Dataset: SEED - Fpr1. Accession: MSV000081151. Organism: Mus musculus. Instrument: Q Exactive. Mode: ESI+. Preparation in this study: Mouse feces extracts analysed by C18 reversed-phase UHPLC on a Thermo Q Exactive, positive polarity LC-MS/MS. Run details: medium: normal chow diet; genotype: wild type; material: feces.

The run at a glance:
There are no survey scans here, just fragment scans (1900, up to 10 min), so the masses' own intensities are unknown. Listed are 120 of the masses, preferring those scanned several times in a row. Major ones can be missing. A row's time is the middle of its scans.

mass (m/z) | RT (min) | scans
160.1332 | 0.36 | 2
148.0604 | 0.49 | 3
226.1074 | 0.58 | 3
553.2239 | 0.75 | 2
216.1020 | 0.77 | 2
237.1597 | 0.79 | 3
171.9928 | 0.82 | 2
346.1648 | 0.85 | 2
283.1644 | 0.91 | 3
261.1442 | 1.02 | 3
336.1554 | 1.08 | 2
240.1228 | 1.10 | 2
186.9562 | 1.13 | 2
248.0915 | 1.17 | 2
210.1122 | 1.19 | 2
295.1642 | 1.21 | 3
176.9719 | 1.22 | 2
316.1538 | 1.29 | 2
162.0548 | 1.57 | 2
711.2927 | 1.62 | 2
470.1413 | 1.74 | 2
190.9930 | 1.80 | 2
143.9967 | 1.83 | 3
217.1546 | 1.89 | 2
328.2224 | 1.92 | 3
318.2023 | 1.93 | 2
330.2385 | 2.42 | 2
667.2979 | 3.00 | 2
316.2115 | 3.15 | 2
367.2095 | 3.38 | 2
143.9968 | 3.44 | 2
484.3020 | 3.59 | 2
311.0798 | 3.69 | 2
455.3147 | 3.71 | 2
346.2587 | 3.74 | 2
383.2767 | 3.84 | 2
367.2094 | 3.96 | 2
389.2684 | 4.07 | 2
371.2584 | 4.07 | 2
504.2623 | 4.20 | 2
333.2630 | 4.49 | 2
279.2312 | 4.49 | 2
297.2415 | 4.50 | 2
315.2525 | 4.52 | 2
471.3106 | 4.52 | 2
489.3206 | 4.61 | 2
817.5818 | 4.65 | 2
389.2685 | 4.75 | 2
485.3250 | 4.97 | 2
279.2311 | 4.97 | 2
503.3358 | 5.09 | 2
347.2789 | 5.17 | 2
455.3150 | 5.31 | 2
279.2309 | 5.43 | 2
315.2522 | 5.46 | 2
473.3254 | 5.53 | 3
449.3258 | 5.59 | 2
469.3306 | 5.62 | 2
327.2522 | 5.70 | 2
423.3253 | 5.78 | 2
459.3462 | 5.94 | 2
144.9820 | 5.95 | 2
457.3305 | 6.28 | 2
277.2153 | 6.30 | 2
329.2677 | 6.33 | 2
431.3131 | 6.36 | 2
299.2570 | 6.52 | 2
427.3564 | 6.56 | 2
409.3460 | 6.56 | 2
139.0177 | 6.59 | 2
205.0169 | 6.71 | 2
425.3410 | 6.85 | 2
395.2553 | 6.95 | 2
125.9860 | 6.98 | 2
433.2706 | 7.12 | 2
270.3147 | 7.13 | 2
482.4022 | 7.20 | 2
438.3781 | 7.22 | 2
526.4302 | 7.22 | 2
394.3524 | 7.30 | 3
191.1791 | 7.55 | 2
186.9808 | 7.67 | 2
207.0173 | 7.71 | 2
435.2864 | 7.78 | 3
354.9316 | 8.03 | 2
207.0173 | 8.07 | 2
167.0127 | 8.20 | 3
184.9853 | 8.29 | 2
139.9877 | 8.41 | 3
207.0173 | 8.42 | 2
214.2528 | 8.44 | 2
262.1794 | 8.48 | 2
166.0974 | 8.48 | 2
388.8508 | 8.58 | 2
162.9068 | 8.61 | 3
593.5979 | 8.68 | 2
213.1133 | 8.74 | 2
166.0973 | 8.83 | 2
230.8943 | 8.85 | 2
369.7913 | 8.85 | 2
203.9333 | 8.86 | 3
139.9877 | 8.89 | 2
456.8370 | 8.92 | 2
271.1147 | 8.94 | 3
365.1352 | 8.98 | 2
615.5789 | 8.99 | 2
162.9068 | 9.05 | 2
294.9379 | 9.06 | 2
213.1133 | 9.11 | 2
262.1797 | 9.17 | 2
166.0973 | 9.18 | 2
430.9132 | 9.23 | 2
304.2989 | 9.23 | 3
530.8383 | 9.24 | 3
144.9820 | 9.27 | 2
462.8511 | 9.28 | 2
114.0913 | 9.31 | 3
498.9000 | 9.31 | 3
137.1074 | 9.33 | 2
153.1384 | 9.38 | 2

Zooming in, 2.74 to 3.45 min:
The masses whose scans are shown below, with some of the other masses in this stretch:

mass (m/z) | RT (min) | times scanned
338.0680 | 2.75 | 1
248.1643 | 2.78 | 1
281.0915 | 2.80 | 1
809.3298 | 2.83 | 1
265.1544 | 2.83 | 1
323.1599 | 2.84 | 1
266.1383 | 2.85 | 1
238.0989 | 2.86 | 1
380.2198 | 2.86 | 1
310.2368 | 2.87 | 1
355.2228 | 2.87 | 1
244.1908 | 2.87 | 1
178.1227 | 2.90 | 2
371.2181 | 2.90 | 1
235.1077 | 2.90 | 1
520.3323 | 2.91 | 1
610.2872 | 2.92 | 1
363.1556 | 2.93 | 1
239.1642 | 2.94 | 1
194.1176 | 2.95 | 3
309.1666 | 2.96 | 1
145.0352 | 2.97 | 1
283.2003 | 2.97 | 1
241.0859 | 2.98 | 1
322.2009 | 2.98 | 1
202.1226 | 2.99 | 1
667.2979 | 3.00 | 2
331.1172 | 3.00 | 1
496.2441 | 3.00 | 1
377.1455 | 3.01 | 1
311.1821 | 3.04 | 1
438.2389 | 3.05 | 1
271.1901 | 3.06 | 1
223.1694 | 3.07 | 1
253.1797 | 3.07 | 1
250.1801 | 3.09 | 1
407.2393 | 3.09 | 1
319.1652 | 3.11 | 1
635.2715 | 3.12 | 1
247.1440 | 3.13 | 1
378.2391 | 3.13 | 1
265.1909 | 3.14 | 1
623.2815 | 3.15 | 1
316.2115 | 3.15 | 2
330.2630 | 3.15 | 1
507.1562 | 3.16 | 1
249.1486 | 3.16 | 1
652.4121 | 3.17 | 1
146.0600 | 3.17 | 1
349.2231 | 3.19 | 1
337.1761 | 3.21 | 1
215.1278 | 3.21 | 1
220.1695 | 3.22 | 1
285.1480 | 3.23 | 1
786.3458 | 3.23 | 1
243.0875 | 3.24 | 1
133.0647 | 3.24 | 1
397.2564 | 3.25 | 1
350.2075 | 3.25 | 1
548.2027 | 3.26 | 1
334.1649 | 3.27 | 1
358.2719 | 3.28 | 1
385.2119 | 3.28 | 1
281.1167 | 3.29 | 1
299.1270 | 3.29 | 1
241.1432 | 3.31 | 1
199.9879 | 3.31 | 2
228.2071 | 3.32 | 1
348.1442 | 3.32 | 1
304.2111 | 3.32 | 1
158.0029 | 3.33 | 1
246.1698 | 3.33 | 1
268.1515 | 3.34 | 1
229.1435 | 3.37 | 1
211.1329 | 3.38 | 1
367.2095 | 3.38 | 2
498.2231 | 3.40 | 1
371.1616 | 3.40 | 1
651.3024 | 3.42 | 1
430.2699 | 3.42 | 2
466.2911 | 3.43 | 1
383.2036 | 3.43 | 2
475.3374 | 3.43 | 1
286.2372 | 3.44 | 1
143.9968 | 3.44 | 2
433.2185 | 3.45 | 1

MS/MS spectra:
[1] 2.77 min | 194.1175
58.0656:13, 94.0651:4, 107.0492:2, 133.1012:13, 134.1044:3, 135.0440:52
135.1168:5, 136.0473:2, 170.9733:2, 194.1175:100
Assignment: Ion formula C11H16NO2+; adduct and structure open. Confidence 1.00.
Peak formulas, by exact mass: 194.1175: precursor | 135.1168: C10H15+ loss of CHNO2 | 135.0440: C8H7O2+ loss of C3H9N | 133.1012: C10H13+ loss of CH3NO2 | 107.0492: C7H7O+ loss of C4H9NO | 94.0651: C6H8N+ loss of C5H8O2 | 58.0656: C3H8N+ loss of C8H8O2

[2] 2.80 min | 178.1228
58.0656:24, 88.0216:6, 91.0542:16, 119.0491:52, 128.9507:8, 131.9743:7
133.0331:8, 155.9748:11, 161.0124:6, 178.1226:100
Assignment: Ion formula C11H16NO+; adduct and structure open. Confidence 1.00.
Candidates for C11H16NO [M]+, with the chance of each: (2-formylphenyl)methyl-trimethylazanium, C[N+](C)(C)Cc1ccccc1C=O, p=28% | trimethyl(phenacyl)azanium, C[N+](C)(C)CC(=O)c1ccccc1, p=17% | (3-formylphenyl)methyl-trimethylazanium, C[N+](C)(C)Cc1cccc(C=O)c1, p=11% | (4-formylphenyl)methyl-trimethylazanium, C[N+](C)(C)Cc1ccc(C=O)cc1, p=7% | none of these, p=37%
Peak formulas, by exact mass: 178.1226: precursor | 119.0491: C8H7O+ loss of C3H9N | 91.0542: C7H7+ loss of C4H9NO | 58.0656: C3H8N+ loss of C8H8O

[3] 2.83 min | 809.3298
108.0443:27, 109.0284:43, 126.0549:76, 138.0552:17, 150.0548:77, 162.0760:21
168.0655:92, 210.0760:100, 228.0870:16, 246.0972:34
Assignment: By mass alone: 138.0552 C7H8NO2+.

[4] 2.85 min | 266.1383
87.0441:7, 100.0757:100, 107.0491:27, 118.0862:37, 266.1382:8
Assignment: Ion formula C14H20NO4+; adduct and structure open. Confidence 1.00.
Peak formulas, by exact mass: 266.1382: precursor | 118.0862: C5H12NO2+ loss of C9H8O2 | 107.0491: C7H7O+ loss of C7H13NO3 | 100.0757: C5H10NO+ loss of C9H10O3 | 87.0441: C4H7O2+ loss of C10H13NO2

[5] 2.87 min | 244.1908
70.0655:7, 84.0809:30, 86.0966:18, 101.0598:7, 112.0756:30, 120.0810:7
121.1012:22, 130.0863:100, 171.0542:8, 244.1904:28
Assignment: Ion C13H26NO3+, likely [M+H]+ of C13H25NO3; structure open. Confidence 0.86.
Peak formulas, by exact mass: 244.1904: precursor | 130.0863: C6H12NO2+ loss of C7H14O | 121.1012: C9H13+ | 120.0810: C8H10N+ | 112.0756: C6H10NO+ loss of C7H16O2 | 101.0598: C5H9O2+ loss of C8H17NO | 86.0966: C5H12N+ loss of C8H14O3 | 84.0809: C5H10N+ loss of C8H16O3 | 70.0655: C4H8N+ loss of C9H18O3

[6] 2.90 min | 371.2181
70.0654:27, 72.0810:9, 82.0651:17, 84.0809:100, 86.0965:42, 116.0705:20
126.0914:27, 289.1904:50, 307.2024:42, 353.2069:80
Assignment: Tentative composition C18H31N2O6+. Confidence 0.77.
Peak formulas, by exact mass: 353.2069: C18H29N2O5+ loss of H2O | 307.2024: C17H27N2O3+ loss of CH2O2 + H2O | 289.1904: C17H25N2O2+ | 126.0914: C7H12NO+ | 116.0705: C5H10NO2+ | 86.0965: C5H12N+ | 84.0809: C5H10N+ | 82.0651: C5H8N+ | 72.0810: C4H10N+ | 70.0654: C4H8N+

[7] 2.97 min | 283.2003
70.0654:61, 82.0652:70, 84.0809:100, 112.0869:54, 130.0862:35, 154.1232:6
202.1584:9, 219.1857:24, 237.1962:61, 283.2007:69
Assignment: Ion formula C15H27N2O3+; adduct and structure open. Confidence 0.91. Likely class: Carboxylic acids and derivatives. A better scan would help confirm this.
Peak formulas, by exact mass: 283.2007: precursor | 237.1962: C14H25N2O+ loss of CH2O2 | 219.1857: C14H23N2+ loss of CH2O2 + H2O | 202.1584: C14H20N+ | 154.1232: C9H16NO+ loss of C6H11NO2 | 130.0862: C6H12NO2+ loss of C9H15NO | 84.0809: C5H10N+ loss of C10H17NO3 | 82.0652: C5H8N+ | 70.0654: C4H8N+

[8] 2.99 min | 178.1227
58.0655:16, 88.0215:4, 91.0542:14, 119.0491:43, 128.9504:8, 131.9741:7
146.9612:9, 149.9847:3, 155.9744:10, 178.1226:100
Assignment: Ion formula C11H16NO+; adduct and structure open. Confidence 1.00.
Candidates for C11H16NO [M]+, with the chance of each: (2-formylphenyl)methyl-trimethylazanium, C[N+](C)(C)Cc1ccccc1C=O, p=28% | trimethyl(phenacyl)azanium, C[N+](C)(C)CC(=O)c1ccccc1, p=17% | (3-formylphenyl)methyl-trimethylazanium, C[N+](C)(C)Cc1cccc(C=O)c1, p=11% | (4-formylphenyl)methyl-trimethylazanium, C[N+](C)(C)Cc1ccc(C=O)cc1, p=7% | none of these, p=37%
Peak formulas, by exact mass: 178.1226: precursor | 119.0491: C8H7O+ loss of C3H9N | 91.0542: C7H7+ loss of C4H9NO | 58.0655: C3H8N+ loss of C8H8O

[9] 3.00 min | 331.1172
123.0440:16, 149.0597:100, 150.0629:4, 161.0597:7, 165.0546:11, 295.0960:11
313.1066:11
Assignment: Ion C18H19O6+, likely [M+H]+ of C18H18O6; structure open. Confidence 0.99. Likely class: Furanoid lignans.
Candidates for C18H18O6 [M+H]+, with the chance of each: 3,4-bis[(3,4-dihydroxyphenyl)methyl]oxolan-2-one, O=C1OCC(Cc2ccc(O)c(O)c2)C1Cc1ccc(O)c(O)c1, p=13% | O=C1OCC(Cc2cc(O)cc(O)c2)C1Cc1cc(O)cc(O)c1 (in silico), p=6% | none of these, p=81%
Peak formulas, by exact mass: 313.1066: C18H17O5+ loss of H2O | 295.0960: C18H15O4+ loss of 2 H2O | 165.0546: C9H9O3+ loss of C9H10O3 | 161.0597: C10H9O2+ loss of C8H10O4 | 149.0597: C9H9O2+ loss of C9H10O4 | 123.0440: C7H7O2+

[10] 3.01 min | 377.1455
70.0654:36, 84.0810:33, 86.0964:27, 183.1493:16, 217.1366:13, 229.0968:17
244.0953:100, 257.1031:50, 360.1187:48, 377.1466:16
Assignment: [M+H]+ of C17H20N4O6; best candidate, uncertain: Riboflavin, Cc1cc2nc3c(=O)[nH]c(=O)nc-3n(CC(O)C(O)C(O)CO)c2cc1C. A better scan would help confirm this. Confidence 0.62.
Candidates for C17H20N4O6 [M+H]+, with the chance of each: Riboflavin, Cc1cc2nc3c(=O)[nH]c(=O)nc-3n(CC(O)C(O)C(O)CO)c2cc1C, p=62% | none of these, p=38%
Peak formulas, by exact mass: 377.1466: precursor | 360.1187: C17H18N3O6+ loss of NH3 | 229.0968: C13H13N2O2+ loss of C4H8N2O4 | 86.0964: C5H12N+ | 84.0810: C5H10N+ | 70.0654: C4H8N+

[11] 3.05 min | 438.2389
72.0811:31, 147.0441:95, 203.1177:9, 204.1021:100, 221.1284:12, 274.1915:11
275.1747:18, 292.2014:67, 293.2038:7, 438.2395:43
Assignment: Level 3: C25H31N3O4 | [M+H]+ | Dicoumaroyl Spermidine or isomer | O=C(C=Cc1ccc(O)cc1)NCCCCNCCCNC(=O)C=Cc1ccc(O)cc1. Compound class: Benzenoids / Benzene and substituted derivatives.
Peak formulas, by exact mass: 438.2395: precursor | 292.2014: C16H26N3O2+ loss of C9H6O2 | 275.1747: C16H23N2O2+ loss of C9H9NO2 | 274.1915: C16H24N3O+ loss of C9H8O3 | 221.1284: C12H17N2O2+ | 204.1021: C12H14NO2+ | 203.1177: C12H15N2O+ | 147.0441: C9H7O2+ | 72.0811: C4H10N+

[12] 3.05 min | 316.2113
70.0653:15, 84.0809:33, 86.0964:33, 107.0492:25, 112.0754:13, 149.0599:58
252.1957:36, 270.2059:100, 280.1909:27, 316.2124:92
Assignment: Ion C16H30NO5+, likely [M+H]+ of C16H29NO5; structure open. Confidence 0.92. Likely class: Carboxylic acids and derivatives.
Peak formulas, by exact mass: 316.2124: precursor | 280.1909: C16H26NO3+ loss of 2 H2O | 270.2059: C15H28NO3+ loss of CH2O2 | 252.1957: C15H26NO2+ loss of CH2O2 + H2O | 149.0599: C9H9O2+ | 112.0754: C6H10NO+ | 107.0492: C7H7O+ | 86.0964: C5H12N+ | 84.0809: C5H10N+ | 70.0653: C4H8N+

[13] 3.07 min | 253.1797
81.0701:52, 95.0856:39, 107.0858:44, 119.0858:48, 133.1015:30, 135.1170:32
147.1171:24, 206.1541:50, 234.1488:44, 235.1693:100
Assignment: Mass differences fit H2O to 235.1693. By mass alone: 147.1171 C11H15+, 135.1170 C10H15+, 133.1015 C10H13+, 119.0858 C9H11+, 107.0858 C8H11+, 95.0856 C7H11+, 81.0701 C6H9+.

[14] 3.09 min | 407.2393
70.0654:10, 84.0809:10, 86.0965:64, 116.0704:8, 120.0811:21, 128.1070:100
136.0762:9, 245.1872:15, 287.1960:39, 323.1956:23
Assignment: Formula candidates: C18H35N2O8+, score 0.16. Mass differences fit C6H10O5 to 245.1872. By mass alone: 136.0762 C8H10NO+, 120.0811 C8H10N+, 116.0704 C5H10NO2+, 86.0965 C5H12N+, 84.0809 C5H10N+, 70.0654 C4H8N+.

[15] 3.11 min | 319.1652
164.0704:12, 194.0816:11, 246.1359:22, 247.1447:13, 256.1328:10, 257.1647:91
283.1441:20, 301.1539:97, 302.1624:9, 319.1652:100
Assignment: Ion C17H23N2O4+, likely [M+H]+ of C17H22N2O4; structure open. Confidence 0.91.
Peak formulas, by exact mass: 319.1652: precursor | 301.1539: C17H21N2O3+ loss of H2O | 283.1441: C17H19N2O2+ loss of 2 H2O | 257.1647: C16H21N2O+ loss of CH2O3 | 256.1328: C16H18NO2+ loss of CH5NO2 | 247.1447: C14H19N2O2+ loss of C3H4O2 | 246.1359: C14H18N2O2+• | 194.0816: C10H12NO3+ loss of C7H11NO | 164.0704: C9H10NO2+ loss of C8H13NO2

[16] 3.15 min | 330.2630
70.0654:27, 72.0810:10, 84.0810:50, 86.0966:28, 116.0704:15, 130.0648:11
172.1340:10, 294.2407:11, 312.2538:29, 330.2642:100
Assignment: Tentative composition C18H36NO4+. Confidence 0.82.
Peak formulas, by exact mass: 330.2642: precursor | 312.2538: C18H34NO3+ loss of H2O | 172.1340: C9H18NO2+ loss of C9H18O2 | 130.0648: C9H8N+ | 116.0704: C5H10NO2+ | 86.0966: C5H12N+ | 84.0810: C5H10N+ | 72.0810: C4H10N+ | 70.0654: C4H8N+

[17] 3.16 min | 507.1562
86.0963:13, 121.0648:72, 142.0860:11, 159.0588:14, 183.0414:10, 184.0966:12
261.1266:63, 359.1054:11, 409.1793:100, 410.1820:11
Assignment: Ion C20H32N2O9PS+, likely [M+H]+ of C20H31N2O9PS; structure open. Confidence 0.89. Likely class: Carboxylic acids and derivatives.
Candidates for C20H31N2O9PS [M+H]+, with the chance of each: CC(C(=O)SCCNC(=O)CCNC(=O)C(O)C(C)(C)COP(=O)(O)O)c1ccc(O)cc1 (in silico), p=8% | CC(C)(COP(=O)(O)O)C(O)C(=O)NCCC(=O)NCCSC(=O)CCc1ccc(O)cc1 (in silico), p=3% | none of these, p=89%
Peak formulas, by exact mass: 409.1793: C20H29N2O5S+ loss of H3PO4 | 184.0966: C9H14NO3+ | 183.0414: C5H12O5P+ | 159.0588: C6H11N2OS+ | 142.0860: C7H12NO2+ | 121.0648: C8H9O+ | 86.0963: C5H12N+

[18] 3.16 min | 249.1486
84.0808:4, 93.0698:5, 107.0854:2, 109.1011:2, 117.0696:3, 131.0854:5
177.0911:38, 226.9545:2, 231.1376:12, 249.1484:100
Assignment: Precursor ion composition C15H21O3+; no structure assigned.
Peak formulas, by exact mass: 249.1484: precursor | 231.1376: C15H19O2+ loss of H2O | 177.0911: C11H13O2+ loss of C4H8O | 131.0854: C10H11+ loss of C5H10O3 | 117.0696: C9H9+ loss of C6H12O3 | 109.1011: C8H13+ loss of C7H8O3 | 107.0854: C8H11+ loss of C7H10O3 | 93.0698: C7H9+ loss of C8H12O3

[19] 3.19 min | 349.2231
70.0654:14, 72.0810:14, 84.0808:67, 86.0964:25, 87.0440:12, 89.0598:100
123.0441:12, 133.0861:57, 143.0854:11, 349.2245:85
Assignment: By mass alone: 143.0854 C11H11+, 133.0861 C6H13O3+, 89.0598 C4H9O2+, 87.0440 C4H7O2+, 86.0964 C5H12N+, 84.0808 C5H10N+, 72.0810 C4H10N+, 70.0654 C4H8N+.

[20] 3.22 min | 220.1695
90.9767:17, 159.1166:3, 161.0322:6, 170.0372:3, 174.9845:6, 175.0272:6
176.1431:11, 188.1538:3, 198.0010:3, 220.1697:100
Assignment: Tentative composition C14H22NO+.

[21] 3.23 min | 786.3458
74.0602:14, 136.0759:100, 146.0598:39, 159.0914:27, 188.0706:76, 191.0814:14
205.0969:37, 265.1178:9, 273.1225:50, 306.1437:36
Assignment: By mass alone: 159.0914 C10H11N2+, 136.0759 C8H10NO+, 74.0602 C3H8NO+.

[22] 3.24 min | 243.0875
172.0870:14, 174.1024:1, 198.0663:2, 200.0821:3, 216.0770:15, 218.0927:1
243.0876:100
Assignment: Best structure, with high confidence: lumichrome, Cc1cc2nc3[nH]c(=O)[nH]c(=O)c3nc2cc1C (C12H10N4O2, [M+H]+). Confidence 0.95. Likely class: Pteridines and derivatives.
Candidates for C12H10N4O2 [M+H]+, with the chance of each: lumichrome, Cc1cc2nc3[nH]c(=O)[nH]c(=O)c3nc2cc1C, p=95% | none of these, p=5%
Peak formulas, by exact mass: 243.0876: precursor | 216.0770: C11H10N3O2+ loss of HCN | 200.0821: C11H10N3O+ loss of HNCO | 198.0663: C11H8N3O+ loss of CH3NO | 172.0870: C10H10N3+ loss of C2HNO2

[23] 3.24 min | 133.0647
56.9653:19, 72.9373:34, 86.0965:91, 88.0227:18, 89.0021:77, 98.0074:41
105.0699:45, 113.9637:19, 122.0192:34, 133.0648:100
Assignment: Mass differences fit CO to 105.0699. By mass alone: 105.0699 C8H9+, 86.0965 C5H12N+.

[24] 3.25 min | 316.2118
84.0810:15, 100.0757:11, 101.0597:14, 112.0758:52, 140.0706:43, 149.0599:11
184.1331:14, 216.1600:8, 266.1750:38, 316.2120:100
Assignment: Ion C16H30NO5+, likely [M+H]+ of C16H29NO5; structure open. Confidence 0.83.
Peak formulas, by exact mass: 316.2120: precursor | 266.1750: C15H24NO3+ | 216.1600: C11H22NO3+ loss of C5H8O2 | 184.1331: C10H18NO2+ loss of C6H12O3 | 149.0599: C9H9O2+ | 140.0706: C7H10NO2+ loss of C9H20O3 | 112.0758: C6H10NO+ | 101.0597: C5H9O2+ | 100.0757: C5H10NO+ | 84.0810: C5H10N+

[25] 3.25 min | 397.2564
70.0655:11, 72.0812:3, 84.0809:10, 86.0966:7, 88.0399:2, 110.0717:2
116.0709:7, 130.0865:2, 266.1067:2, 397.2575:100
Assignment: By mass alone: 130.0865 C6H12NO2+, 116.0709 C5H10NO2+, 88.0399 C3H6NO2+, 86.0966 C5H12N+, 84.0809 C5H10N+, 72.0812 C4H10N+, 70.0655 C4H8N+.

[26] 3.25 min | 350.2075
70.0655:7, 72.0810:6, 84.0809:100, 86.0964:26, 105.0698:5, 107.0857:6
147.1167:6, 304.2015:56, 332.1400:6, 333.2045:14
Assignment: Tentative composition C18H28N3O4+. A better scan would help confirm this. Confidence 0.88.
Peak formulas, by exact mass: 333.2045: C18H27N3O3+• | 304.2015: C17H26N3O2+ loss of CH2O2 | 147.1167: C11H15+ | 107.0857: C8H11+ | 105.0698: C8H9+ | 86.0964: C5H12N+ | 84.0809: C5H10N+ | 72.0810: C4H10N+ | 70.0655: C4H8N+

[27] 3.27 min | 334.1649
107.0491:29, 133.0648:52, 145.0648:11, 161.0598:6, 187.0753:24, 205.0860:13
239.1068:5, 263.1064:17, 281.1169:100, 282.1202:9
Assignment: Ion C18H24NO5+, likely [M+NH4]+ of C18H20O5; structure open. Confidence 0.99.
Peak formulas, by exact mass: 281.1169: C18H17O3+ loss of 2 H2O + NH3 | 263.1064: C18H15O2+ | 239.1068: C16H15O2+ | 205.0860: C12H13O3+ loss of C6H11NO2 | 187.0753: C12H11O2+ loss of C6H13NO3 | 161.0598: C10H9O2+ loss of C8H15NO3 | 145.0648: C10H9O+ loss of C8H15NO4 | 133.0648: C9H9O+ | 107.0491: C7H7O+

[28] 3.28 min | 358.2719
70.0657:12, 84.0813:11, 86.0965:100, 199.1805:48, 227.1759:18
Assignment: Ion C18H36N3O4+, likely [M+H]+ of C18H35N3O4; structure open. Confidence 0.97.
Candidates for C18H35N3O4 [M+H]+, with the chance of each: Leu-leu-leu, CC(C)CC(N)C(=O)NC(CC(C)C)C(=O)NC(CC(C)C)C(=O)O, p=15% | Ile-Ile-Ile, CCC(C)C(N)C(=O)NC(C(=O)NC(C(=O)O)C(C)CC)C(C)CC, p=4% | none of these, p=81%
Peak formulas, by exact mass: 227.1759: C12H23N2O2+ loss of C6H13NO2 | 199.1805: C11H23N2O+ loss of C7H13NO3 | 86.0965: C5H12N+ | 84.0813: C5H10N+ | 70.0657: C4H8N+

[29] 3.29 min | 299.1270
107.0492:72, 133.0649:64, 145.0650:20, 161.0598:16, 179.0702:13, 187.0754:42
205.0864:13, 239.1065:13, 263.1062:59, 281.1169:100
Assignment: Comes out with scan 27, and the two masses fit one molecule, C18H20O5, as [M+NH4]+ there and [M+H-H2O]+ here. From this scan alone: C18H18O4, seen as [M+H]+. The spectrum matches Enterolactone, O=C1OCC(Cc2cccc(O)c2)C1Cc1cccc(O)c1 (MSI level 2). Compound class: Furanoid lignans.
Peak formulas, by exact mass: 281.1169: C18H17O3+ loss of H2O | 263.1062: C18H15O2+ loss of 2 H2O | 239.1065: C16H15O2+ loss of C2H4O2 | 205.0864: C12H13O3+ loss of C6H6O | 187.0754: C12H11O2+ loss of C6H8O2 | 179.0702: C10H11O3+ loss of C8H8O | 161.0598: C10H9O2+ loss of C8H10O2 | 145.0650: C10H9O+ loss of C8H10O3 | 133.0649: C9H9O+ loss of C9H10O3 | 107.0492: C7H7O+ (piece *Cc1cccc(O)c1)

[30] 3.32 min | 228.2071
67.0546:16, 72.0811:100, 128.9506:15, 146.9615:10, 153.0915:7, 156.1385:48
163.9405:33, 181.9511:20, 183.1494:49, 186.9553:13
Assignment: Tentative composition C12H26N3O+. A better scan would help confirm this. Confidence 0.90.
Peak formulas, by exact mass: 183.1494: C10H19N2O+ loss of C2H7N | 156.1385: C9H18NO+ loss of C3H8N2 | 72.0811: C4H10N+ loss of C8H16N2O | 67.0546: C5H7+ loss of C7H19N3O

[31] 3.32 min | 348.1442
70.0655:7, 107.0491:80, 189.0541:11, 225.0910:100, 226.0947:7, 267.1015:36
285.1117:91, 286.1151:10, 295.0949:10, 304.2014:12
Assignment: Ion C18H22NO6+, likely [M+NH4]+ of C18H18O6; structure open. Confidence 0.99.
Peak formulas, by exact mass: 295.0949: C18H15O4+ loss of 2 H2O + NH3 | 285.1117: C17H17O4+ loss of CH5NO2 | 267.1015: C17H15O3+ | 225.0910: C15H13O2+ loss of C3H9NO4 | 189.0541: C11H9O3+ loss of C7H13NO3 | 107.0491: C7H7O+

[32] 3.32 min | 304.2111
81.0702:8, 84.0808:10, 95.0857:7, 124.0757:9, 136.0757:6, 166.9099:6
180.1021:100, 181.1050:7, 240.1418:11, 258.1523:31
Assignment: Tentative composition C15H30NO5+. This spectrum alone may not be enough to confirm it. Much of the strong signal is not assigned to this ion.

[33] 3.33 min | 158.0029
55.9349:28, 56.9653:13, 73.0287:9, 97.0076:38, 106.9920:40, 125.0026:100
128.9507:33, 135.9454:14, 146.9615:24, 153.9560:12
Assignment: No confident match or formula.

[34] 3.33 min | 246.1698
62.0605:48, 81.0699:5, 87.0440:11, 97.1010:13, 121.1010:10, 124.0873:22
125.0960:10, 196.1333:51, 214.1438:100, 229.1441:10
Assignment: Ion formula C12H24NO4+; adduct and structure open. Confidence 1.00.
Peak formulas, by exact mass: 229.1441: C12H21O4+ loss of NH3 | 214.1438: C11H20NO3+ loss of CH4O | 196.1333: C11H18NO2+ | 125.0960: C8H13O+ loss of C4H11NO3 | 121.1010: C9H13+ | 97.1010: C7H13+ loss of C5H11NO4 | 87.0440: C4H7O2+ loss of C8H17NO2 | 81.0699: C6H9+ loss of C6H15NO4 | 62.0605: C2H8NO+ loss of C10H16O3

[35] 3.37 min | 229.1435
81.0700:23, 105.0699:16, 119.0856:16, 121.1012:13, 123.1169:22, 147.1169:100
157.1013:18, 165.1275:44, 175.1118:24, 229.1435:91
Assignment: FA 12:2;O2, C12H20O4, [M+H]+ (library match). Compound class: fatty acid.
Peak formulas, by exact mass: 229.1435: precursor | 175.1118: C12H15O+ loss of 3 H2O | 165.1275: C11H17O+ loss of CH2O2 + H2O | 157.1013: C12H13+ | 147.1169: C11H15+ | 123.1169: C9H15+ loss of C3H6O4 | 121.1012: C9H13+ loss of C3H8O4 | 119.0856: C9H11+ | 105.0699: C8H9+ | 81.0700: C6H9+ loss of C6H12O4

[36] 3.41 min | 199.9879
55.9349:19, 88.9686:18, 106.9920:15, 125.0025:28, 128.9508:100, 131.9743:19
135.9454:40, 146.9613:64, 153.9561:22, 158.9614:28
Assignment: Reads as inorganic or metal-containing ion. Confidence 0.80.

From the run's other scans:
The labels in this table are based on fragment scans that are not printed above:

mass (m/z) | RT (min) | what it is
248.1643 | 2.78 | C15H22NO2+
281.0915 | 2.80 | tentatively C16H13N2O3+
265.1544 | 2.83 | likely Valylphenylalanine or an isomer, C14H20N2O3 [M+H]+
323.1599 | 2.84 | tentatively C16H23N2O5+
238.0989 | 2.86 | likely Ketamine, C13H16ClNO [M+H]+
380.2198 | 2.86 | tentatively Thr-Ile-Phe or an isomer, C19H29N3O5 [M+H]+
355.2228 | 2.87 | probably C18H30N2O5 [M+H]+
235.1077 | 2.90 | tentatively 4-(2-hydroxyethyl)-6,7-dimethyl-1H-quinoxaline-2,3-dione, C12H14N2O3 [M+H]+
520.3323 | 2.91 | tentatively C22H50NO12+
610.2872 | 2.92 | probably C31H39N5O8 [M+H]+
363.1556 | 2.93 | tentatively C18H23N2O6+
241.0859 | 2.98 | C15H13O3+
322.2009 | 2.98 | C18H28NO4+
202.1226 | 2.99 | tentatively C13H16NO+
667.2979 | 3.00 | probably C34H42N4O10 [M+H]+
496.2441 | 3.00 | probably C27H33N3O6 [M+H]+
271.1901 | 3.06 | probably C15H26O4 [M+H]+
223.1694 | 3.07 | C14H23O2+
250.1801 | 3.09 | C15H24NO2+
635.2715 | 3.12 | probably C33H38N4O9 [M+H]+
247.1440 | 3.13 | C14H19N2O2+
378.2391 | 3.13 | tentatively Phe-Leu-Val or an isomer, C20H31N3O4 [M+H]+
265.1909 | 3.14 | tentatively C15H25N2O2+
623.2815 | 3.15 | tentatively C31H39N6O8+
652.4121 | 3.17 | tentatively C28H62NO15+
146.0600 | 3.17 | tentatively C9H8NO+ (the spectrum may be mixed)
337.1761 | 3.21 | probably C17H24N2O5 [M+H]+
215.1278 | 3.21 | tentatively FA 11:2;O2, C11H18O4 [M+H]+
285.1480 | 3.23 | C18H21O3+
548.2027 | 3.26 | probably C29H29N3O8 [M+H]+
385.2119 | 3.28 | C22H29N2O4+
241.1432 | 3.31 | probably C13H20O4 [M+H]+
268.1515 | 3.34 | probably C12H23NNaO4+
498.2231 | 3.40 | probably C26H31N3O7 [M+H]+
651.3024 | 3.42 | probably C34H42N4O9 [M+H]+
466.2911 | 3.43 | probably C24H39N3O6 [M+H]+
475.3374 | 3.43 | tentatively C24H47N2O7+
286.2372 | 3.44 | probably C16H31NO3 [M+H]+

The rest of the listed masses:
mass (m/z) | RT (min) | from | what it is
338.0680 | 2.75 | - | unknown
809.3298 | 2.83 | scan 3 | unknown
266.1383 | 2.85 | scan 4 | C14H20NO4+
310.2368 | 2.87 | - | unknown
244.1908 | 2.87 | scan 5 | probably C13H25NO3 [M+H]+
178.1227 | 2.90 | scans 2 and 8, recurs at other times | C11H16NO+ (perhaps background, or a peak's tail)
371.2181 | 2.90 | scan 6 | tentatively C18H31N2O6+
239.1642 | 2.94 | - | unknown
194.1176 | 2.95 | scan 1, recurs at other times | C11H16NO2+ (perhaps background, or a peak's tail)
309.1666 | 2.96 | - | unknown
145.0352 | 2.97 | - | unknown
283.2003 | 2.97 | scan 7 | probably C15H27N2O3+
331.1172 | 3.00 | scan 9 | probably C18H18O6 [M+H]+
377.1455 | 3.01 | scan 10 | tentatively Riboflavin, C17H20N4O6 [M+H]+
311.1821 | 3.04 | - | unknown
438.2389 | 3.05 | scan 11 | tentatively Dicoumaroyl Spermidine or an isomer, C25H31N3O4 [M+H]+
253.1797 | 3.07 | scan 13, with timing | probably [M+H-H2O]+ of the molecule that gives 271.1901 (C15H26O4)
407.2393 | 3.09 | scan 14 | unknown
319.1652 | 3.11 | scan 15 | probably C17H22N2O4 [M+H]+
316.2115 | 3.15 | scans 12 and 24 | probably C16H29NO5 [M+H]+
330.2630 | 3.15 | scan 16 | tentatively C18H36NO4+
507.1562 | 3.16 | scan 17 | probably C20H31N2O9PS [M+H]+
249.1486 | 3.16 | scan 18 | C15H21O3+
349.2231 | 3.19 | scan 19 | unknown
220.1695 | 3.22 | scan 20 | tentatively C14H22NO+
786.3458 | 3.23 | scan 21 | unknown
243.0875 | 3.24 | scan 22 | lumichrome, C12H10N4O2 [M+H]+
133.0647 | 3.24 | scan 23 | unknown
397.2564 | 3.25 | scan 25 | unknown
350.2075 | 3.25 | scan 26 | tentatively C18H28N3O4+
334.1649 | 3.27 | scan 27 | probably C18H20O5 [M+NH4]+
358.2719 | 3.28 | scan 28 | probably C18H35N3O4 [M+H]+
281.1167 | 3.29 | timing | probably [M+H-H2O]+ of the molecule that gives 299.1270 (putatively Enterolactone)
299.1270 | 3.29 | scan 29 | putatively Enterolactone, C18H18O4 [M+H]+
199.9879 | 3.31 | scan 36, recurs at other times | probably an inorganic or metal-containing ion (perhaps background, or a peak's tail)
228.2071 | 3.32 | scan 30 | tentatively C12H26N3O+
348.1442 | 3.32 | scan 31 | probably C18H18O6 [M+NH4]+
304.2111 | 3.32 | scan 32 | tentatively C15H30NO5+ (the spectrum may be mixed)
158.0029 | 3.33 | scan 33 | unknown
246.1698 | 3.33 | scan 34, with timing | probably [M+NH4]+ of the molecule that gives 229.1435 (putatively FA 12:2;O2)
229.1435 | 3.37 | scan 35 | putatively FA 12:2;O2, C12H20O4 [M+H]+
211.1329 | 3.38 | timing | probably [M+H-H2O]+ of the molecule that gives 229.1435 (putatively FA 12:2;O2)
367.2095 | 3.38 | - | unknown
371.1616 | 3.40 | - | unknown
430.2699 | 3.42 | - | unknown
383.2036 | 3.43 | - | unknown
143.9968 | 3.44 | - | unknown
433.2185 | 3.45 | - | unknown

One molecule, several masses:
- At 3.06 min, 2 masses probably come from one molecule, C15H26O4: 271.1901 [M+H]+ and 253.1797 [M+H-H2O]+.
- At 3.29 min, 2 masses probably come from one molecule, putatively Enterolactone (C18H18O4): 299.1270 [M+H]+ and 281.1167 [M+H-H2O]+.
- At 3.37 min, 3 masses probably come from one molecule, putatively FA 12:2;O2 (C12H20O4): 229.1435 [M+H]+, 246.1698 [M+NH4]+ and 211.1329 [M+H-H2O]+.